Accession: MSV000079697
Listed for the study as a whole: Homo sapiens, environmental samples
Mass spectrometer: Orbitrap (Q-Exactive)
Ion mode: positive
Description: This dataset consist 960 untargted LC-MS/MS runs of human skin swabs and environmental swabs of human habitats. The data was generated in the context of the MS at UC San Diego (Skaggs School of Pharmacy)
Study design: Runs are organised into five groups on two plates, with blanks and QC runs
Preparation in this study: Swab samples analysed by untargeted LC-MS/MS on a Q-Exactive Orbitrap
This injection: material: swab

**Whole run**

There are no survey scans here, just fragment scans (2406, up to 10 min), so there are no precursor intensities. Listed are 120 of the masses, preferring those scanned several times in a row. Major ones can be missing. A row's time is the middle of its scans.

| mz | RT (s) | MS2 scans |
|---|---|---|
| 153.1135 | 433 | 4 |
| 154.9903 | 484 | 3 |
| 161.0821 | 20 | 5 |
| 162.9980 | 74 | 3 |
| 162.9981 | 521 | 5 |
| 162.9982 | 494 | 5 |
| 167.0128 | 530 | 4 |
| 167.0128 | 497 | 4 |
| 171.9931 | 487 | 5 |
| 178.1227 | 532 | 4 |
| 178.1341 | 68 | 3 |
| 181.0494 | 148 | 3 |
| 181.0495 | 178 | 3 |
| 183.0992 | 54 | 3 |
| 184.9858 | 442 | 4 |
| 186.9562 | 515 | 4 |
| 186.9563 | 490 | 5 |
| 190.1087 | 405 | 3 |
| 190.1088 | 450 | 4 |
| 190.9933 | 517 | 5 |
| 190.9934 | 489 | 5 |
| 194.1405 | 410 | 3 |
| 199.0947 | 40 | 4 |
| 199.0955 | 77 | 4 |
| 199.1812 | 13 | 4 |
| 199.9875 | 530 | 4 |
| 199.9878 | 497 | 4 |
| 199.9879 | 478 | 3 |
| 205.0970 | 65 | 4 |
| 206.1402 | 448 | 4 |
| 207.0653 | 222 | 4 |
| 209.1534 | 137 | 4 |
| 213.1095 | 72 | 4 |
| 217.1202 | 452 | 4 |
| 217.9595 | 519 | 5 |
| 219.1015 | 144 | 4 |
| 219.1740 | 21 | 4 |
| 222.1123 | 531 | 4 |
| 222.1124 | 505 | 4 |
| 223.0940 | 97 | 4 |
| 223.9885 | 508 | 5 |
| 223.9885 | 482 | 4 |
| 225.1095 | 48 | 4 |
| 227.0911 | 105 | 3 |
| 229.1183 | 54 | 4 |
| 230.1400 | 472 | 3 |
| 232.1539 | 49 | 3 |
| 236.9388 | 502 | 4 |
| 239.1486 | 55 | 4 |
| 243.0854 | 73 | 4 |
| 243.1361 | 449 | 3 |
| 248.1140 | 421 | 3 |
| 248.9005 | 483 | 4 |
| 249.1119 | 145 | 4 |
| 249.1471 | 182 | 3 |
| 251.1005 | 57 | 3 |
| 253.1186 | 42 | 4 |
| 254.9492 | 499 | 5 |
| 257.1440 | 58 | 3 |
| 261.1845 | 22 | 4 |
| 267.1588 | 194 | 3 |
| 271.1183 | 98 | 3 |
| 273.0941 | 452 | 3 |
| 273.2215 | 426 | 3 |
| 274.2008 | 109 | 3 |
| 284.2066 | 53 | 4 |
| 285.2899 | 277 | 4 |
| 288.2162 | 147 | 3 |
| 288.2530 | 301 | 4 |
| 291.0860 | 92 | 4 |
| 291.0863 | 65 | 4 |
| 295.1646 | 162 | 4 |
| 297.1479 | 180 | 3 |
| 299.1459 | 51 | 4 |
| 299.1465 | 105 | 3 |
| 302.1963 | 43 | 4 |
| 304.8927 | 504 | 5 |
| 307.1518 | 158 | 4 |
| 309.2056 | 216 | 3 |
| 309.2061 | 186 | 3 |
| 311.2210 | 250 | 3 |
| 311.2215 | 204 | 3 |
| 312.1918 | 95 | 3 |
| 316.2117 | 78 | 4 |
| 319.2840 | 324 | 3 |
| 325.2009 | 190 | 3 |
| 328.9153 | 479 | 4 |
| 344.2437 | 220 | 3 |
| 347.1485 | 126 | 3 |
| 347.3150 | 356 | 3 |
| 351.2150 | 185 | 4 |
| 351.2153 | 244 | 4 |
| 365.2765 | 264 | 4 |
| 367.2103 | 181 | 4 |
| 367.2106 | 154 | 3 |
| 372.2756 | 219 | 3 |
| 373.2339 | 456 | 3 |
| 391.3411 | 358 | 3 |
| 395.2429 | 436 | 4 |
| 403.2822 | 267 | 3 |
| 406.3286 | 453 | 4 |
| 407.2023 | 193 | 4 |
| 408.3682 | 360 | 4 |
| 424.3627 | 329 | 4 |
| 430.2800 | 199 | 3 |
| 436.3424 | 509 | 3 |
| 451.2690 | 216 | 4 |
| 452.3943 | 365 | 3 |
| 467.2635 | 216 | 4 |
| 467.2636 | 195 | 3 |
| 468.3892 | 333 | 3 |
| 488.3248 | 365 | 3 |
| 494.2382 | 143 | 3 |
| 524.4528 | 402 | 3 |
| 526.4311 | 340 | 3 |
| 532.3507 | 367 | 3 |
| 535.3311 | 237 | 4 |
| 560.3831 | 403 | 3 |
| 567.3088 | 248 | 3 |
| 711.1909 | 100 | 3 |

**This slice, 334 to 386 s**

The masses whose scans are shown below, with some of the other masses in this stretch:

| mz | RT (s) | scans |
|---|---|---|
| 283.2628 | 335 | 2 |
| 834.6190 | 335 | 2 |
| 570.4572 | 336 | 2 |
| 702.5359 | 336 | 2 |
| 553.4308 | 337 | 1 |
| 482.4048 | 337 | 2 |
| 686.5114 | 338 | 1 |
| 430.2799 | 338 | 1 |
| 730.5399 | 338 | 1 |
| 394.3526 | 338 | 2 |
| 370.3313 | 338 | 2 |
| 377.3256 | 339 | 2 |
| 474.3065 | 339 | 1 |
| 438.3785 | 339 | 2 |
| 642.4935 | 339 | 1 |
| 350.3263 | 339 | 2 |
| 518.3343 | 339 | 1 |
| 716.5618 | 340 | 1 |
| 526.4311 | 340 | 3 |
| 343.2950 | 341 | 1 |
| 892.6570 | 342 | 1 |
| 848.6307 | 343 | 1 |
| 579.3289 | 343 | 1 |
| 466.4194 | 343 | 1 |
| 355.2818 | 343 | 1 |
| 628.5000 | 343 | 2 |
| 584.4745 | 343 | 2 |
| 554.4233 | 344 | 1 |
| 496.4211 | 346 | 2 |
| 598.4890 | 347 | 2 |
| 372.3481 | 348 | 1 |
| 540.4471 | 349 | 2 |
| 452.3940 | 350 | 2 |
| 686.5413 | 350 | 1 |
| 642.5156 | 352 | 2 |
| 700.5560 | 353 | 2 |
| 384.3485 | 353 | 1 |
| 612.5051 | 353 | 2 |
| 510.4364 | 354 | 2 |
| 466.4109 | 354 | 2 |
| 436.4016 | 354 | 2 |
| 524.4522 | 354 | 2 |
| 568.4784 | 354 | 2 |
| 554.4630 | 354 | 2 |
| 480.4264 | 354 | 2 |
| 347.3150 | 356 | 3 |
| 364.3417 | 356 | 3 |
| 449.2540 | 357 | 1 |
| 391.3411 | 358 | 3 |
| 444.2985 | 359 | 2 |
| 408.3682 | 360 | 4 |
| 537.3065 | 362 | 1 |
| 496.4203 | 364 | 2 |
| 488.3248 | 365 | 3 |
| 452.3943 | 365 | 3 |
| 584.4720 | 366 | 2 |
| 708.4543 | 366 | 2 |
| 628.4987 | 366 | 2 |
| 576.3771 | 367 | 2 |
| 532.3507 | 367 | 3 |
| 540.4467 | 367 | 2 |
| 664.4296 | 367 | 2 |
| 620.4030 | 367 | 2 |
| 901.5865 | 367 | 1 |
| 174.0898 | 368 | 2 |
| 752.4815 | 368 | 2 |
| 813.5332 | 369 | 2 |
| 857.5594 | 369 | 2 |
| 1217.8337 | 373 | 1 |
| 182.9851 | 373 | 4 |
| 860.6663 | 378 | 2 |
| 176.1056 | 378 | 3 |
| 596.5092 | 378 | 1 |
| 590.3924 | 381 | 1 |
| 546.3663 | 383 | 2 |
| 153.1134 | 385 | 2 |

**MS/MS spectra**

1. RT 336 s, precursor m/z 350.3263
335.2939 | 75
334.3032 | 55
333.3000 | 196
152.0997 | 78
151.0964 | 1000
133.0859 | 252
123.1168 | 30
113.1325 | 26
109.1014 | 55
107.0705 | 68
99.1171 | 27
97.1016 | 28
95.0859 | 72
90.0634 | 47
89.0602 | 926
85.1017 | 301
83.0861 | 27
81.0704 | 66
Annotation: Tentatively 2-[2-(2-tridecoxyethoxy)ethoxy]ethanol, CCCCCCCCCCCCCOCCOCCOCCO or a related isomer (C19H40O4, [M+NH4]+). (p = 0.55). Likely class: Organooxygen compounds.
Peaks:
333.3000: C19H41O4+ (loss of NH3)
151.0964: C6H15O4+
109.1014: C8H13+
107.0705: C4H11O3+
95.0859: C7H11+
85.1017: C6H13+
81.0704: C6H9+

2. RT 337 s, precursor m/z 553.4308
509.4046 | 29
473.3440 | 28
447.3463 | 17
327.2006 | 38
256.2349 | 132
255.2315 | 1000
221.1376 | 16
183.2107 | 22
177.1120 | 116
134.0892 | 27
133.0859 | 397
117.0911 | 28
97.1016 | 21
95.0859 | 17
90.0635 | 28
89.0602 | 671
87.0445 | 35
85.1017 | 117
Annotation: C29H61O9+; most likely C29H60O9 as [M+H]+. No structure assigned. (p = 0.86).
Ranked candidates for C29H60O9 [M+H]+:
CCCCCCCCCCCCCOCCOCCOCCOCCOCCOCCOCCOCCO (28%)
other (72%)
Peaks:
255.2315: C16H31O2+
177.1120: C8H17O4+
133.0859: C6H13O3+
89.0602: C4H9O2+
85.1017: C6H13+

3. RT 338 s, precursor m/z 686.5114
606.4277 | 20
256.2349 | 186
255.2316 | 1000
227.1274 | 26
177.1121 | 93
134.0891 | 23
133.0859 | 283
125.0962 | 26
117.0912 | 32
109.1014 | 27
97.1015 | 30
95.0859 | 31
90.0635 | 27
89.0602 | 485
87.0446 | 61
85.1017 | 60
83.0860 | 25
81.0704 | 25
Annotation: Small ions: 133.0859 C6H13O3+, 89.0602 C4H9O2+, 87.0446 C4H7O2+, 85.1017 C6H13+. Possible markers: 133.0859 (polyethylene glycol unit), 89.0602 (polyethylene glycol unit).

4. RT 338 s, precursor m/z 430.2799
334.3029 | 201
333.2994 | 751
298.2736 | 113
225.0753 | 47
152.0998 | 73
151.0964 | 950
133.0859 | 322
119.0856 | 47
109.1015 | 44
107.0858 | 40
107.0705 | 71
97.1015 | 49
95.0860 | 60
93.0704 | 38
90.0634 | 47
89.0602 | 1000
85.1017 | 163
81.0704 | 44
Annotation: Small ions: 133.0859 C6H13O3+, 107.0705 C4H11O3+, 95.0860 C7H11+, 89.0602 C4H9O2+, 85.1017 C6H13+. Possible markers: 133.0859 (polyethylene glycol unit), 89.0602 (polyethylene glycol unit).

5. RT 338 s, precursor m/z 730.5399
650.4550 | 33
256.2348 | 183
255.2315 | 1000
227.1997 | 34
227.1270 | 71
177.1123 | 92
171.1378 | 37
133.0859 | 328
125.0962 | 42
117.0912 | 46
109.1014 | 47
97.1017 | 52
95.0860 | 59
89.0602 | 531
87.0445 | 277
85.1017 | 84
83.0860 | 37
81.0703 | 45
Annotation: Small ions: 133.0859 C6H13O3+, 97.1017 C7H13+, 95.0860 C7H11+, 89.0602 C4H9O2+, 87.0445 C4H7O2+, 85.1017 C6H13+. Possible markers: 133.0859 (polyethylene glycol unit), 89.0602 (polyethylene glycol unit). Ranked ion formulas (unconfirmed): C40H77NO8P+ 0.13.

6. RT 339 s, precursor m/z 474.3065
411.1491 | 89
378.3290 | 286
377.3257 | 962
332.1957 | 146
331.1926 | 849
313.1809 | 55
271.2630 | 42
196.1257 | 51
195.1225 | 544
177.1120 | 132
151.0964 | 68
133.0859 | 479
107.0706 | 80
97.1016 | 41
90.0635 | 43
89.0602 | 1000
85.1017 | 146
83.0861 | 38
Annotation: Tentatively CCCCCCCCCCCCCOCCOCCOCCOCCOS(=O)(=O)O or a related isomer (C21H44O8S, [M+NH4]+). (p = 0.59). Likely class: Organic sulfuric acids and derivatives.
Peaks:
377.3257: C21H45O5+ (loss of H3NO3S)
271.2630: C17H35O2+
195.1225: C8H19O5+
177.1120: C8H17O4+
151.0964: C6H15O4+
133.0859: C6H13O3+
107.0706: C4H11O3+
97.1016: C7H13+
89.0602: C4H9O2+
85.1017: C6H13+

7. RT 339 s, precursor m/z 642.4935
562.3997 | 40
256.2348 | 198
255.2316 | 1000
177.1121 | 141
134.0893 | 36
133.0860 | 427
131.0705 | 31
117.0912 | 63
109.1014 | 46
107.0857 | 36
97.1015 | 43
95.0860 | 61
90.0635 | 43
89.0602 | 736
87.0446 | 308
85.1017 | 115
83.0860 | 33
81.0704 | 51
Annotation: Ranked ion formulas (unconfirmed): C36H68NO8+ 0.75. Assuming C36H68NO8+: assigned ions: 255.2316 C16H31O2+, 117.0912 C6H13O2+, 109.1014 C8H13+, 97.1015 C7H13+, 95.0860 C7H11+, 87.0446 C4H7O2+, 85.1017 C6H13+, 81.0704 C6H9+.

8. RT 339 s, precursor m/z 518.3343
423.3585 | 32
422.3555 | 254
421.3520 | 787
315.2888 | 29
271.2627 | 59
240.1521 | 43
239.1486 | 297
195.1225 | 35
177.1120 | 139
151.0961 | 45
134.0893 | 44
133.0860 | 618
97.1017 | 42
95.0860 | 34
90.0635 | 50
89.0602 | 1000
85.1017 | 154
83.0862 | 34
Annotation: Tentatively CCCCCCCCCCCCCOCCOCCOCCOCCOCCOS(=O)(=O)O or a related isomer (C23H48O9S, [M+NH4]+). (p = 0.69). Likely class: Organic sulfuric acids and derivatives.
Peaks:
421.3520: C23H49O6+ (loss of H3NO3S)
271.2627: C17H35O2+
239.1486: C10H23O6+
177.1120: C8H17O4+
151.0961: C6H15O4+
133.0860: C6H13O3+
97.1017: C7H13+
89.0602: C4H9O2+
85.1017: C6H13+

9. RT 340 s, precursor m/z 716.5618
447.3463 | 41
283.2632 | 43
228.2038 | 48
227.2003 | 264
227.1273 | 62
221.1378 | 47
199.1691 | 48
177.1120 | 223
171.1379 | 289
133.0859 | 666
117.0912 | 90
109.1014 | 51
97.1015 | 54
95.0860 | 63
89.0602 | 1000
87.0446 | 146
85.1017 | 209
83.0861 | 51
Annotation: Small ions: 133.0859 C6H13O3+, 117.0912 C6H13O2+, 109.1014 C8H13+, 97.1015 C7H13+, 95.0860 C7H11+, 89.0602 C4H9O2+, 87.0446 C4H7O2+, 85.1017 C6H13+, 83.0861 C6H11+. Possible markers: 133.0859 (polyethylene glycol unit), 89.0602 (polyethylene glycol unit).

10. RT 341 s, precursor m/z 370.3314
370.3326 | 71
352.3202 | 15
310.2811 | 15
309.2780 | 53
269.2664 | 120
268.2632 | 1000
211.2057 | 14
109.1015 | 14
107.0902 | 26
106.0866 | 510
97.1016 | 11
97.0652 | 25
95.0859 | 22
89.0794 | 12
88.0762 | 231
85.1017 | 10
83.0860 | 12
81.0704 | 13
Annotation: Probably FA 18:1 amide of diethanolamine, C22H43NO3, as [M+H]+. (p = 0.90).
Peaks:
370.3326: C22H44NO3+ (precursor)
309.2780: C20H37O2+ (loss of C2H7NO)
268.2632: C17H34NO+
106.0866: C4H12NO2+
88.0762: C4H10NO+

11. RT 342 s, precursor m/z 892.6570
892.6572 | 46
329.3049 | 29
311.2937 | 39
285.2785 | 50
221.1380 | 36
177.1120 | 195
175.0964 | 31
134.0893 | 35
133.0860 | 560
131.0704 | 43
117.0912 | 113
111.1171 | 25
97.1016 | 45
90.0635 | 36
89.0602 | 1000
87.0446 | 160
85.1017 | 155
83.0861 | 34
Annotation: Tentatively CCCCCCCCCCCCCCOCCOCCOCCOCCOCCOCCOCCOCCOCCOCCOCCOCCOCCOCCOCCO or a related isomer (C44H90O16, [M+NH4]+). (p = 0.52).
Ranked candidates for C44H90O16 [M+NH4]+:
CCCCCCCCCCCCCCOCCOCCOCCOCCOCCOCCOCCOCCOCCOCCOCCOCCOCCOCCOCCO (33%)
other (67%)
Peaks:
892.6572: C44H94NO16+ (precursor)
285.2785: C18H37O2+
177.1120: C8H17O4+
133.0860: C6H13O3+
131.0704: C6H11O3+
117.0912: C6H13O2+
97.1016: C7H13+
89.0602: C4H9O2+
87.0446: C4H7O2+
85.1017: C6H13+

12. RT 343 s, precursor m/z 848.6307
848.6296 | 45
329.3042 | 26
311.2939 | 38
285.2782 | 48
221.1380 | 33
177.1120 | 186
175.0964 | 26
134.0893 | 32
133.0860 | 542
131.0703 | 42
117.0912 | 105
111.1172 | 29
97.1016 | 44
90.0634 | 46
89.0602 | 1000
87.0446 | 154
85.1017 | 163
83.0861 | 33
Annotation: C42H90NO15+; most likely C42H86O15 as [M+NH4]+. No structure assigned. (p = 0.78).
Ranked candidates for C42H86O15 [M+NH4]+:
CCCCCCCCCCCCCCOCCOCCOCCOCCOCCOCCOCCOCCOCCOCCOCCOCCOCCOCCO (47%)
other (53%)
Peaks:
848.6296: C42H90NO15+ (precursor)
285.2782: C18H37O2+
177.1120: C8H17O4+
133.0860: C6H13O3+
131.0703: C6H11O3+
117.0912: C6H13O2+
97.1016: C7H13+
89.0602: C4H9O2+
87.0446: C4H7O2+
85.1017: C6H13+

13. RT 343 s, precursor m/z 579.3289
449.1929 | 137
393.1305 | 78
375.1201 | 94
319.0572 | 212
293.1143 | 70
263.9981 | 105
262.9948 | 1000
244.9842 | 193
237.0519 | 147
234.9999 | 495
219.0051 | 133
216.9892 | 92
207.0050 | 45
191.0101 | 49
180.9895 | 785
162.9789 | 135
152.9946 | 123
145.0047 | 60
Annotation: Ion formula probably C28H52O10P+. (p = 0.67).
Peaks:
449.1929: C20H34O9P+
393.1305: C16H26O9P+
293.1143: C12H22O6P+
262.9948: C8H8O8P+
244.9842: C8H6O7P+
237.0519: C8H14O6P+
234.9999: C7H8O7P+
219.0051: C7H8O6P+
216.9892: C7H6O6P+
207.0050: C6H8O6P+
191.0101: C6H8O5P+
180.9895: C4H6O6P+
162.9789: C4H4O5P+
152.9946: C3H6O5P+
145.0047: C5H6O3P+

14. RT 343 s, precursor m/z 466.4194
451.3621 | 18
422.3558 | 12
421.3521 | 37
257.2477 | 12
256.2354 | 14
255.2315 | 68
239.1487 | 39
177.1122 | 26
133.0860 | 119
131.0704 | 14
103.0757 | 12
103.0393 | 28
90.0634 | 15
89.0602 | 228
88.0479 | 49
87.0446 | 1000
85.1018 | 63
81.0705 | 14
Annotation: Small ions: 133.0860 C6H13O3+, 89.0602 C4H9O2+, 87.0446 C4H7O2+, 85.1018 C6H13+. Possible markers: 89.0602 (polyethylene glycol unit).

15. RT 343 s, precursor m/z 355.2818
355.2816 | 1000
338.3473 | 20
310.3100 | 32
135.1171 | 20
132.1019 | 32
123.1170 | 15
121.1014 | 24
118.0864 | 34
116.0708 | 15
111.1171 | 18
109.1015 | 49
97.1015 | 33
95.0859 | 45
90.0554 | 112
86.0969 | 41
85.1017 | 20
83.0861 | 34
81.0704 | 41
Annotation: Elutes with scan 1, and the two masses fit one molecule, C19H40O4, as [M+NH4]+ there and [M+Na]+ here. Going by this scan only: Small ions: 135.1171 C10H15+, 132.1019 C6H14NO2+, 123.1170 C9H15+, 121.1014 C9H13+, 118.0864 C5H12NO2+, 116.0708 C5H10NO2+, 111.1171 C8H15+, 109.1015 C8H13+, 97.1015 C7H13+, 95.0859 C7H11+, 90.0554 C3H8NO2+, 86.0969 C5H12N+, 85.1017 C6H13+, 83.0861 C6H11+, 81.0704 C6H9+. Possible markers: 86.0969 (leucine or isoleucine immonium).

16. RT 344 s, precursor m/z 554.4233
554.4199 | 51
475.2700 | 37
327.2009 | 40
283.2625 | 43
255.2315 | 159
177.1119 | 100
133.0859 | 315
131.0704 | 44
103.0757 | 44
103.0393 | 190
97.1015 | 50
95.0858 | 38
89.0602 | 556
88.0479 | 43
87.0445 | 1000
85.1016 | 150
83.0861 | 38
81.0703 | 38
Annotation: Ion formula probably C28H60NO9+. (p = 0.59).
Peaks:
327.2009: C14H31O8+
283.2625: C18H35O2+
255.2315: C16H31O2+
177.1119: C8H17O4+
133.0859: C6H13O3+
131.0704: C6H11O3+
103.0757: C5H11O2+
103.0393: C4H7O3+
97.1015: C7H13+
89.0602: C4H9O2+
87.0445: C4H7O2+
85.1016: C6H13+

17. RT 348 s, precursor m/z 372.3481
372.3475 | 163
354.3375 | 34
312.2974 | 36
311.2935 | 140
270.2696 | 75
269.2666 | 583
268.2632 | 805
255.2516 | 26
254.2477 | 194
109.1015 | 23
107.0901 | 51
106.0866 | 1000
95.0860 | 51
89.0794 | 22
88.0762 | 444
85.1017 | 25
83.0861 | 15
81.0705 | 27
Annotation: Tentatively N,N-bis(2-hydroxyethyl)octadecanamide, CCCCCCCCCCCCCCCCCC(=O)N(CCO)CCO or a related isomer (C22H45NO3, [M+H]+). (p = 0.67). Likely class: Fatty Acyls.
Peaks:
372.3475: C22H46NO3+ (precursor)
311.2935: C20H39O2+ (loss of C2H7NO)
268.2632: C17H34NO+
254.2477: C16H32NO+
106.0866: C4H12NO2+
95.0860: C7H11+
88.0762: C4H10NO+

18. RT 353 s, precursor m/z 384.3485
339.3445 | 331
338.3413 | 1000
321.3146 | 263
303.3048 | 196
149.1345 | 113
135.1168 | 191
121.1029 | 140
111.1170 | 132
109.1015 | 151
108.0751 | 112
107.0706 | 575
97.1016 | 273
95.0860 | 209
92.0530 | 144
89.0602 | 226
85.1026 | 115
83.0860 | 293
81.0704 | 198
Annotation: Ion formula probably C23H46NO3+. (p = 0.87).
Peaks:
338.3413: C22H44NO+ (loss of CH2O2)
321.3146: C22H41O+ (loss of CH5NO2)
303.3048: C22H39+
135.1168: C10H15+
111.1170: C8H15+
109.1015: C8H13+
107.0706: C4H11O3+
97.1016: C7H13+
95.0860: C7H11+
83.0860: C6H11+
81.0704: C6H9+

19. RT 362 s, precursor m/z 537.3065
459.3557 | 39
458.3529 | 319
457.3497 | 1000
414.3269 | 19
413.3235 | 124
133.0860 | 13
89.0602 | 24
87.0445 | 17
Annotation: Likely CCCCCCCCCCCCCCOCCOCCOCCOCCOCCOS(=O)(=O)O or a close isomer (C24H50O9S, [M+Na]+). (p = 0.72). Likely class: Organic sulfuric acids and derivatives.
Peaks:
457.3497: C24H50NaO6+ (loss of SO3)
413.3235: C22H46NaO5+

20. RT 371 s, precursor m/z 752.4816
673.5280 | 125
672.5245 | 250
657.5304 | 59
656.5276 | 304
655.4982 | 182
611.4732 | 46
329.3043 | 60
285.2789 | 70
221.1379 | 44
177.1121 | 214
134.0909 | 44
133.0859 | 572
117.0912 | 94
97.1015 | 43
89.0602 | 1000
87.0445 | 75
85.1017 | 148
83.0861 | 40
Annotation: Tentatively CCCCCCCCCCCCCCOCCOCCOCCOCCOCCOCCOCCOCCOCCOCCOS(=O)(=O)O or a related isomer (C34H70O14S, [M+NH4]+). (p = 0.55).
Peaks:
655.4982: C34H71O11+ (loss of H3NO3S)
611.4732: C32H67O10+
329.3043: C20H41O3+
285.2789: C18H37O2+
221.1379: C10H21O5+
177.1121: C8H17O4+
133.0859: C6H13O3+
117.0912: C6H13O2+
97.1015: C7H13+
89.0602: C4H9O2+
87.0445: C4H7O2+
85.1017: C6H13+
83.0861: C6H11+

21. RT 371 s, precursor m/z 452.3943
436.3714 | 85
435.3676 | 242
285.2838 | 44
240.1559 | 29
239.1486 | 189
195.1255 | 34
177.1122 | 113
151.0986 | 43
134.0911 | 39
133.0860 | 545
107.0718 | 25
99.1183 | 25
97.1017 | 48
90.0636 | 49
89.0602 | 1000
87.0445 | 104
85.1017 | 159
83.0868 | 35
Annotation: Tentatively CCCCCCCCCCCCCCOCCOCCOCCOCCOCCO or a related isomer (C24H50O6, [M+NH4]+). (p = 0.55). Likely class: Organooxygen compounds.
Peaks:
435.3676: C24H51O6+ (loss of NH3)
239.1486: C10H23O6+
97.1017: C7H13+
87.0445: C4H7O2+
85.1017: C6H13+

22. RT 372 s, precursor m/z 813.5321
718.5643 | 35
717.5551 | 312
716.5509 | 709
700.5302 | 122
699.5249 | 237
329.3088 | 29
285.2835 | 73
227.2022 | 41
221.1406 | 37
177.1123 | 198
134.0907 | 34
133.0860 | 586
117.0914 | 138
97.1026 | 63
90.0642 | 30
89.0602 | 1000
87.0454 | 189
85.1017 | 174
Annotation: Small ions: 133.0860 C6H13O3+, 117.0914 C6H13O2+, 89.0602 C4H9O2+, 85.1017 C6H13+. Possible markers: 133.0860 (polyethylene glycol unit), 89.0602 (polyethylene glycol unit).

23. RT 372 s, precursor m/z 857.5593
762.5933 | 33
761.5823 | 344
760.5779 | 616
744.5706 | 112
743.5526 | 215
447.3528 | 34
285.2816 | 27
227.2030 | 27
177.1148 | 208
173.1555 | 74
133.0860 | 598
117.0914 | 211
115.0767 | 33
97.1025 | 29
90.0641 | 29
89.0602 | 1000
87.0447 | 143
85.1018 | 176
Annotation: Small ions: 133.0860 C6H13O3+, 117.0914 C6H13O2+, 89.0602 C4H9O2+, 87.0447 C4H7O2+, 85.1018 C6H13+. Possible markers: 133.0860 (polyethylene glycol unit), 89.0602 (polyethylene glycol unit).

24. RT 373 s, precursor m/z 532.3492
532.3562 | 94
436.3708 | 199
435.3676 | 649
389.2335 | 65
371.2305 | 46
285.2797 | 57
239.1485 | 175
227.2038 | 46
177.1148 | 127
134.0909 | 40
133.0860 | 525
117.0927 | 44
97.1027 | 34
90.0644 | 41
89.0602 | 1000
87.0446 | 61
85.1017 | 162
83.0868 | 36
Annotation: Comes out with scan 19, and together they fit one molecule, C24H50O9S, as [M+Na]+ there and [M+NH4]+ here. Tentatively CCCCCCCCCCCCCCOCCOCCOCCOCCOCCOS(=O)(=O)O or a related isomer (C24H50O9S, [M+NH4]+). (p = 0.59). Likely class: Organic sulfuric acids and derivatives.
Peaks:
532.3562: C24H54NO9S+ (precursor)
435.3676: C24H51O6+ (loss of H3NO3S)
285.2797: C18H37O2+
239.1485: C10H23O6+
177.1148: C11H15NO+•
133.0860: C6H13O3+
89.0602: C4H9O2+
87.0446: C4H7O2+
85.1017: C6H13+

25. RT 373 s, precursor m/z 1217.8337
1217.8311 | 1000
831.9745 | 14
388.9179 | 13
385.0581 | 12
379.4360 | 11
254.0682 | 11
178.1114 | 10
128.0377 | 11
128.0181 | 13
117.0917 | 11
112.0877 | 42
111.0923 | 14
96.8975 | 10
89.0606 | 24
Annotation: Ion formula probably C60H122NaO22+. This ion alone may not settle the call.

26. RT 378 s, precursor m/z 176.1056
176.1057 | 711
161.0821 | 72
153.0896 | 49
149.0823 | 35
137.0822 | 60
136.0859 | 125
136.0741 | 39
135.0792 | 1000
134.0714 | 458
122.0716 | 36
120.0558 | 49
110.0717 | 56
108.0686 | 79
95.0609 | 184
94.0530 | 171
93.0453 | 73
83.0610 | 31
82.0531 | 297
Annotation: Small ions: 161.0821 C8H9N4+, 137.0822 C6H9N4+, 134.0714 C7H8N3+.

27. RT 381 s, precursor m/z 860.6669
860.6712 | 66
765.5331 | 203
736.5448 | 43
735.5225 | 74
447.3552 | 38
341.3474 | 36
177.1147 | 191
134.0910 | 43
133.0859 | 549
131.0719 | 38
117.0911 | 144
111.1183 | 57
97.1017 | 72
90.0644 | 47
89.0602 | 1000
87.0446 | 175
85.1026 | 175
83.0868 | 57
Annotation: Tentatively CCCCCCCCCCCCCCCCCCOCCOCCOCCOCCOCCOCCOCCOCCOCCOCCOCCOCCOCCO or a related isomer (C44H90O14, [M+NH4]+). (p = 0.58). Likely class: Organooxygen compounds.
Peaks:
860.6712: C44H94NO14+ (precursor)
177.1147: C11H15NO+•
133.0859: C6H13O3+
117.0911: C6H13O2+
97.1017: C7H13+
89.0602: C4H9O2+
87.0446: C4H7O2+

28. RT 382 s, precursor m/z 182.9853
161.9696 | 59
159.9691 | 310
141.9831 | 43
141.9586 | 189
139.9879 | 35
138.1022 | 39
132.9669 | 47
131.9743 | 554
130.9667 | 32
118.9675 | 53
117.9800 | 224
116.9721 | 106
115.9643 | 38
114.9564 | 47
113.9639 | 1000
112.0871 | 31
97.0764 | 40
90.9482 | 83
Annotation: Reads as inorganic or metal-containing ion. (p = 0.80)

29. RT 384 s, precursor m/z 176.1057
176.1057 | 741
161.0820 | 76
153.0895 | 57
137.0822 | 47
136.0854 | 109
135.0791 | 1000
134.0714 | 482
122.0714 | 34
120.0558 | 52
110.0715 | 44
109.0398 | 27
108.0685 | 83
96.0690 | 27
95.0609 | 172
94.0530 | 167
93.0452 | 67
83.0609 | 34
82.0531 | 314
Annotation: Small ions: 134.0714 C7H8N3+, 120.0558 C6H6N3+.

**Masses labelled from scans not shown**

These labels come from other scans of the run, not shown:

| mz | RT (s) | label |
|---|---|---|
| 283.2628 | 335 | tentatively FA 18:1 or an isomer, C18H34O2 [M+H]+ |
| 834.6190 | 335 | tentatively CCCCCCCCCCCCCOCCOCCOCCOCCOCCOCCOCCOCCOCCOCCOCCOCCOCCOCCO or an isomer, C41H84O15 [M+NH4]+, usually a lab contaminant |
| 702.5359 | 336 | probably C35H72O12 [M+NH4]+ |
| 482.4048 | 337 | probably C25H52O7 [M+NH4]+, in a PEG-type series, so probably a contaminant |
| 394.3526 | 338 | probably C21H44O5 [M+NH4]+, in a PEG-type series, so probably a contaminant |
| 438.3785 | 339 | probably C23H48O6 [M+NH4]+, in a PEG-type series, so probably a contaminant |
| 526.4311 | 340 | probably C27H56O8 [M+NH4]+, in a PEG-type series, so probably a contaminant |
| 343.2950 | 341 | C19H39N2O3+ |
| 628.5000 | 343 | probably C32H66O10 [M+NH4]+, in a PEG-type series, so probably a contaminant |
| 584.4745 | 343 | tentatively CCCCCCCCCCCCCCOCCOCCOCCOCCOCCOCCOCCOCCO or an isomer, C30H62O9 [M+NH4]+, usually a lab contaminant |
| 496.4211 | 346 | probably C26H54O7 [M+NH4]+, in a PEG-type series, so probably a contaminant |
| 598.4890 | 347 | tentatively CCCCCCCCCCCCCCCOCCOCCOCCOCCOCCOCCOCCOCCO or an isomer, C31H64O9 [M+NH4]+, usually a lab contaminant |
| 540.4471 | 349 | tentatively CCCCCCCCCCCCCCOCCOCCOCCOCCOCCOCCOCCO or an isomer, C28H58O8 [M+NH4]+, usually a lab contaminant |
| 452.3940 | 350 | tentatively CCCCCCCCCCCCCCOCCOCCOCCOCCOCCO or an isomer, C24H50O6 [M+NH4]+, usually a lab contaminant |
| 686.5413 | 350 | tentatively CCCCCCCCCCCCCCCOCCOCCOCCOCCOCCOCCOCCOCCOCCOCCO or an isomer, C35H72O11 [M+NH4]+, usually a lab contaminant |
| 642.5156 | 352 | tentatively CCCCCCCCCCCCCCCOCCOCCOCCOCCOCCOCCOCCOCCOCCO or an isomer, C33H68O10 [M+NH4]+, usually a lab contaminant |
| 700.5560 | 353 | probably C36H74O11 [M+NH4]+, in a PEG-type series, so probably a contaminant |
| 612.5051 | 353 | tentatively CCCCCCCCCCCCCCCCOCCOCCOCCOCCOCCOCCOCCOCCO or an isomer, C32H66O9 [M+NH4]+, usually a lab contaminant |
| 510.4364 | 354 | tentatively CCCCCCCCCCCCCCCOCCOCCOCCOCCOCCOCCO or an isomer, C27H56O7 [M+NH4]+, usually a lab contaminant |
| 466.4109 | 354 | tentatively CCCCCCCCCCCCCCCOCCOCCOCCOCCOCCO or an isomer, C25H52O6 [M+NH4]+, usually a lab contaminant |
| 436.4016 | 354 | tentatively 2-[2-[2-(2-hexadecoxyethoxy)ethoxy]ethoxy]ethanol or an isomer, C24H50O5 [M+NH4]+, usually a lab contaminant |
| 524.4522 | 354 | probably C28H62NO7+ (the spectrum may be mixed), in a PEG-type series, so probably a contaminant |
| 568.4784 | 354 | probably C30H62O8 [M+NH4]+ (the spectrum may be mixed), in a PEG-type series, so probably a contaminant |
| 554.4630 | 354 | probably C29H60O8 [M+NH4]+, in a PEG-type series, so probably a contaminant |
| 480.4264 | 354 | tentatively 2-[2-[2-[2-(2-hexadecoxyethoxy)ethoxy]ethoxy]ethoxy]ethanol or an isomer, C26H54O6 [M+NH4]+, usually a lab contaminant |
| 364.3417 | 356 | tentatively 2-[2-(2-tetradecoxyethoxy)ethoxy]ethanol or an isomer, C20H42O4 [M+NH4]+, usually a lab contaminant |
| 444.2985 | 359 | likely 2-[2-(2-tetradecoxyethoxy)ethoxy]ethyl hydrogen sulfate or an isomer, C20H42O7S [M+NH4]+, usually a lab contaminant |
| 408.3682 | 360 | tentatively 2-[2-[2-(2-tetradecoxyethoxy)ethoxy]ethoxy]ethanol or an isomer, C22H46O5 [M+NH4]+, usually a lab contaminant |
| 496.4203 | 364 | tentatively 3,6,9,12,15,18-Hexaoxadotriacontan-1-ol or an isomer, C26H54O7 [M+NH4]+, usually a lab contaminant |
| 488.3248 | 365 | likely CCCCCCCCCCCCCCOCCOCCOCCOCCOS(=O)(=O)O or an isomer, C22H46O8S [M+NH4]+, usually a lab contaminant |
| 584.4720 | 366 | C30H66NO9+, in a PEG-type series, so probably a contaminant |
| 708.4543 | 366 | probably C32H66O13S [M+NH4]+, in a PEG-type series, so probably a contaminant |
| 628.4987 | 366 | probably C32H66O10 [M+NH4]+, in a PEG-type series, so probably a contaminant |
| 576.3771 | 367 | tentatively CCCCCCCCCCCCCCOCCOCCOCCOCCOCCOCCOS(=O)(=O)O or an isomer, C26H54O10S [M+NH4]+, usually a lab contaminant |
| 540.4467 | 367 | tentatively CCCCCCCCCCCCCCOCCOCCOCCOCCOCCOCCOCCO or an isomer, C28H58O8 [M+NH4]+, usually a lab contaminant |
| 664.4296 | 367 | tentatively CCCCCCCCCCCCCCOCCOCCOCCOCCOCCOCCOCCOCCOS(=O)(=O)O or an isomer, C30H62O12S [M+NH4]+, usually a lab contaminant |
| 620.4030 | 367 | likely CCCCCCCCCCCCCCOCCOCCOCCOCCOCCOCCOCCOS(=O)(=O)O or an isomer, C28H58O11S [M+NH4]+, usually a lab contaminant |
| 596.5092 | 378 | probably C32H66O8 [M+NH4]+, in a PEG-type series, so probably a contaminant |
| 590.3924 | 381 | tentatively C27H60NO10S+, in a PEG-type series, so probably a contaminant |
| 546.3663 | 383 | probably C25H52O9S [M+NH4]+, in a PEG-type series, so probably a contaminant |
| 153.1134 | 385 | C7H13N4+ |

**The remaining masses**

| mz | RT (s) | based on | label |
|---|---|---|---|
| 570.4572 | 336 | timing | probably [M+NH4]+ of the molecule that gives 553.4308 (C29H60O9) |
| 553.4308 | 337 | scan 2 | probably C29H60O9 [M+H]+ |
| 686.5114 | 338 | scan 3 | unlabelled |
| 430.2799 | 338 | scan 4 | unlabelled |
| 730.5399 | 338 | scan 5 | unlabelled |
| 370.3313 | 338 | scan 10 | likely FA 18:1 amide of diethanolamine, C22H43NO3 [M+H]+, usually a lab contaminant |
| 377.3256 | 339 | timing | probably [M+H]+ of the molecule that gives 394.3526 (C21H44O5), in a PEG-type series, so probably a contaminant |
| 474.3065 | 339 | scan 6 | tentatively CCCCCCCCCCCCCOCCOCCOCCOCCOS(=O)(=O)O or an isomer, C21H44O8S [M+NH4]+, usually a lab contaminant |
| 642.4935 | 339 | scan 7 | unlabelled |
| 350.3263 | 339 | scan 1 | tentatively 2-[2-(2-tridecoxyethoxy)ethoxy]ethanol or an isomer, C19H40O4 [M+NH4]+, usually a lab contaminant |
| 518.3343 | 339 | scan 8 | tentatively CCCCCCCCCCCCCOCCOCCOCCOCCOCCOS(=O)(=O)O or an isomer, C23H48O9S [M+NH4]+, usually a lab contaminant |
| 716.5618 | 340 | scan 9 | unlabelled |
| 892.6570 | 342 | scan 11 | tentatively CCCCCCCCCCCCCCOCCOCCOCCOCCOCCOCCOCCOCCOCCOCCOCCOCCOCCOCCOCCO or an isomer, C44H90O16 [M+NH4]+, usually a lab contaminant |
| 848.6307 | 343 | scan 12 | probably C42H86O15 [M+NH4]+, in a PEG-type series, so probably a contaminant |
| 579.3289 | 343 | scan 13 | tentatively C28H52O10P+ |
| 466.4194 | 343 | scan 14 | unlabelled |
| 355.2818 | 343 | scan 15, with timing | probably [M+Na]+ of the molecule that gives 350.3263 (tentatively 2-[2-(2-tridecoxyethoxy)ethoxy]ethanol or an isomer), usually a lab contaminant |
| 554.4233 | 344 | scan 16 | tentatively C28H60NO9+ |
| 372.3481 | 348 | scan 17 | tentatively N,N-bis(2-hydroxyethyl)octadecanamide or an isomer, C22H45NO3 [M+H]+, usually a lab contaminant |
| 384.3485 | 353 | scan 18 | tentatively C23H46NO3+ |
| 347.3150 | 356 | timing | probably [M+H]+ of the molecule that gives 364.3417 (tentatively 2-[2-(2-tetradecoxyethoxy)ethoxy]ethanol or an isomer), usually a lab contaminant |
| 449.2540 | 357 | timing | probably [M+Na]+ of the molecule that gives 444.2985 (C20H42O7S), usually a lab contaminant |
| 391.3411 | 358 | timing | probably [M+H]+ of the molecule that gives 408.3682 (C22H46O5), usually a lab contaminant |
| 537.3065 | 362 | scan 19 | likely CCCCCCCCCCCCCCOCCOCCOCCOCCOCCOS(=O)(=O)O or an isomer, C24H50O9S [M+Na]+, usually a lab contaminant |
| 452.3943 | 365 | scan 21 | tentatively CCCCCCCCCCCCCCOCCOCCOCCOCCOCCO or an isomer, C24H50O6 [M+NH4]+, usually a lab contaminant |
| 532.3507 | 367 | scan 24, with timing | probably [M+NH4]+ of the molecule that gives 537.3065 (likely CCCCCCCCCCCCCCOCCOCCOCCOCCOCCOS(=O)(=O)O or an isomer), usually a lab contaminant |
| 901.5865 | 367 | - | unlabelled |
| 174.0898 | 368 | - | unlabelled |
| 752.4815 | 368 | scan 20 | tentatively CCCCCCCCCCCCCCOCCOCCOCCOCCOCCOCCOCCOCCOCCOCCOS(=O)(=O)O or an isomer, C34H70O14S [M+NH4]+, usually a lab contaminant |
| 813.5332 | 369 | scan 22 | unlabelled |
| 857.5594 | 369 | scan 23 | unlabelled |
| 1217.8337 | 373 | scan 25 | tentatively C60H122NaO22+ |
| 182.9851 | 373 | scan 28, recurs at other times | probably an inorganic or metal-containing ion (perhaps background, or a peak's tail) |
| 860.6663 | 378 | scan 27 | tentatively CCCCCCCCCCCCCCCCCCOCCOCCOCCOCCOCCOCCOCCOCCOCCOCCOCCOCCOCCO or an isomer, C44H90O14 [M+NH4]+, usually a lab contaminant |
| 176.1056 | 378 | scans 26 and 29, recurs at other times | unlabelled (perhaps background, or a peak's tail) |

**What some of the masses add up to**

- At 337 s, 2 masses probably come from one molecule, C29H60O9: 553.4308 [M+H]+ and 570.4572 [M+NH4]+.
- At 338 s, 2 masses probably come from one molecule, C21H44O5, in a PEG-type series, so probably a contaminant: 394.3526 [M+NH4]+ and 377.3256 [M+H]+.
- At 339 s, 2 masses probably come from one molecule, tentatively 2-[2-(2-tridecoxyethoxy)ethoxy]ethanol or an isomer (C19H40O4), usually a lab contaminant: 350.3263 [M+NH4]+ and 355.2818 [M+Na]+.
- At 356 s, 2 masses probably come from one molecule, tentatively 2-[2-(2-tetradecoxyethoxy)ethoxy]ethanol or an isomer (C20H42O4), usually a lab contaminant: 364.3417 [M+NH4]+ and 347.3150 [M+H]+.
- At 359 s, 2 masses probably come from one molecule, likely 2-[2-(2-tetradecoxyethoxy)ethoxy]ethyl hydrogen sulfate or an isomer (C20H42O7S), usually a lab contaminant: 444.2985 [M+NH4]+ and 449.2540 [M+Na]+.
- At 360 s, 2 masses probably come from one molecule, tentatively 2-[2-[2-(2-tetradecoxyethoxy)ethoxy]ethoxy]ethanol or an isomer (C22H46O5), usually a lab contaminant: 408.3682 [M+NH4]+ and 391.3411 [M+H]+.
- At 362 s, 2 masses probably come from one molecule, likely CCCCCCCCCCCCCCOCCOCCOCCOCCOCCOS(=O)(=O)O or an isomer (C24H50O9S), usually a lab contaminant: 537.3065 [M+Na]+ and 532.3507 [M+NH4]+.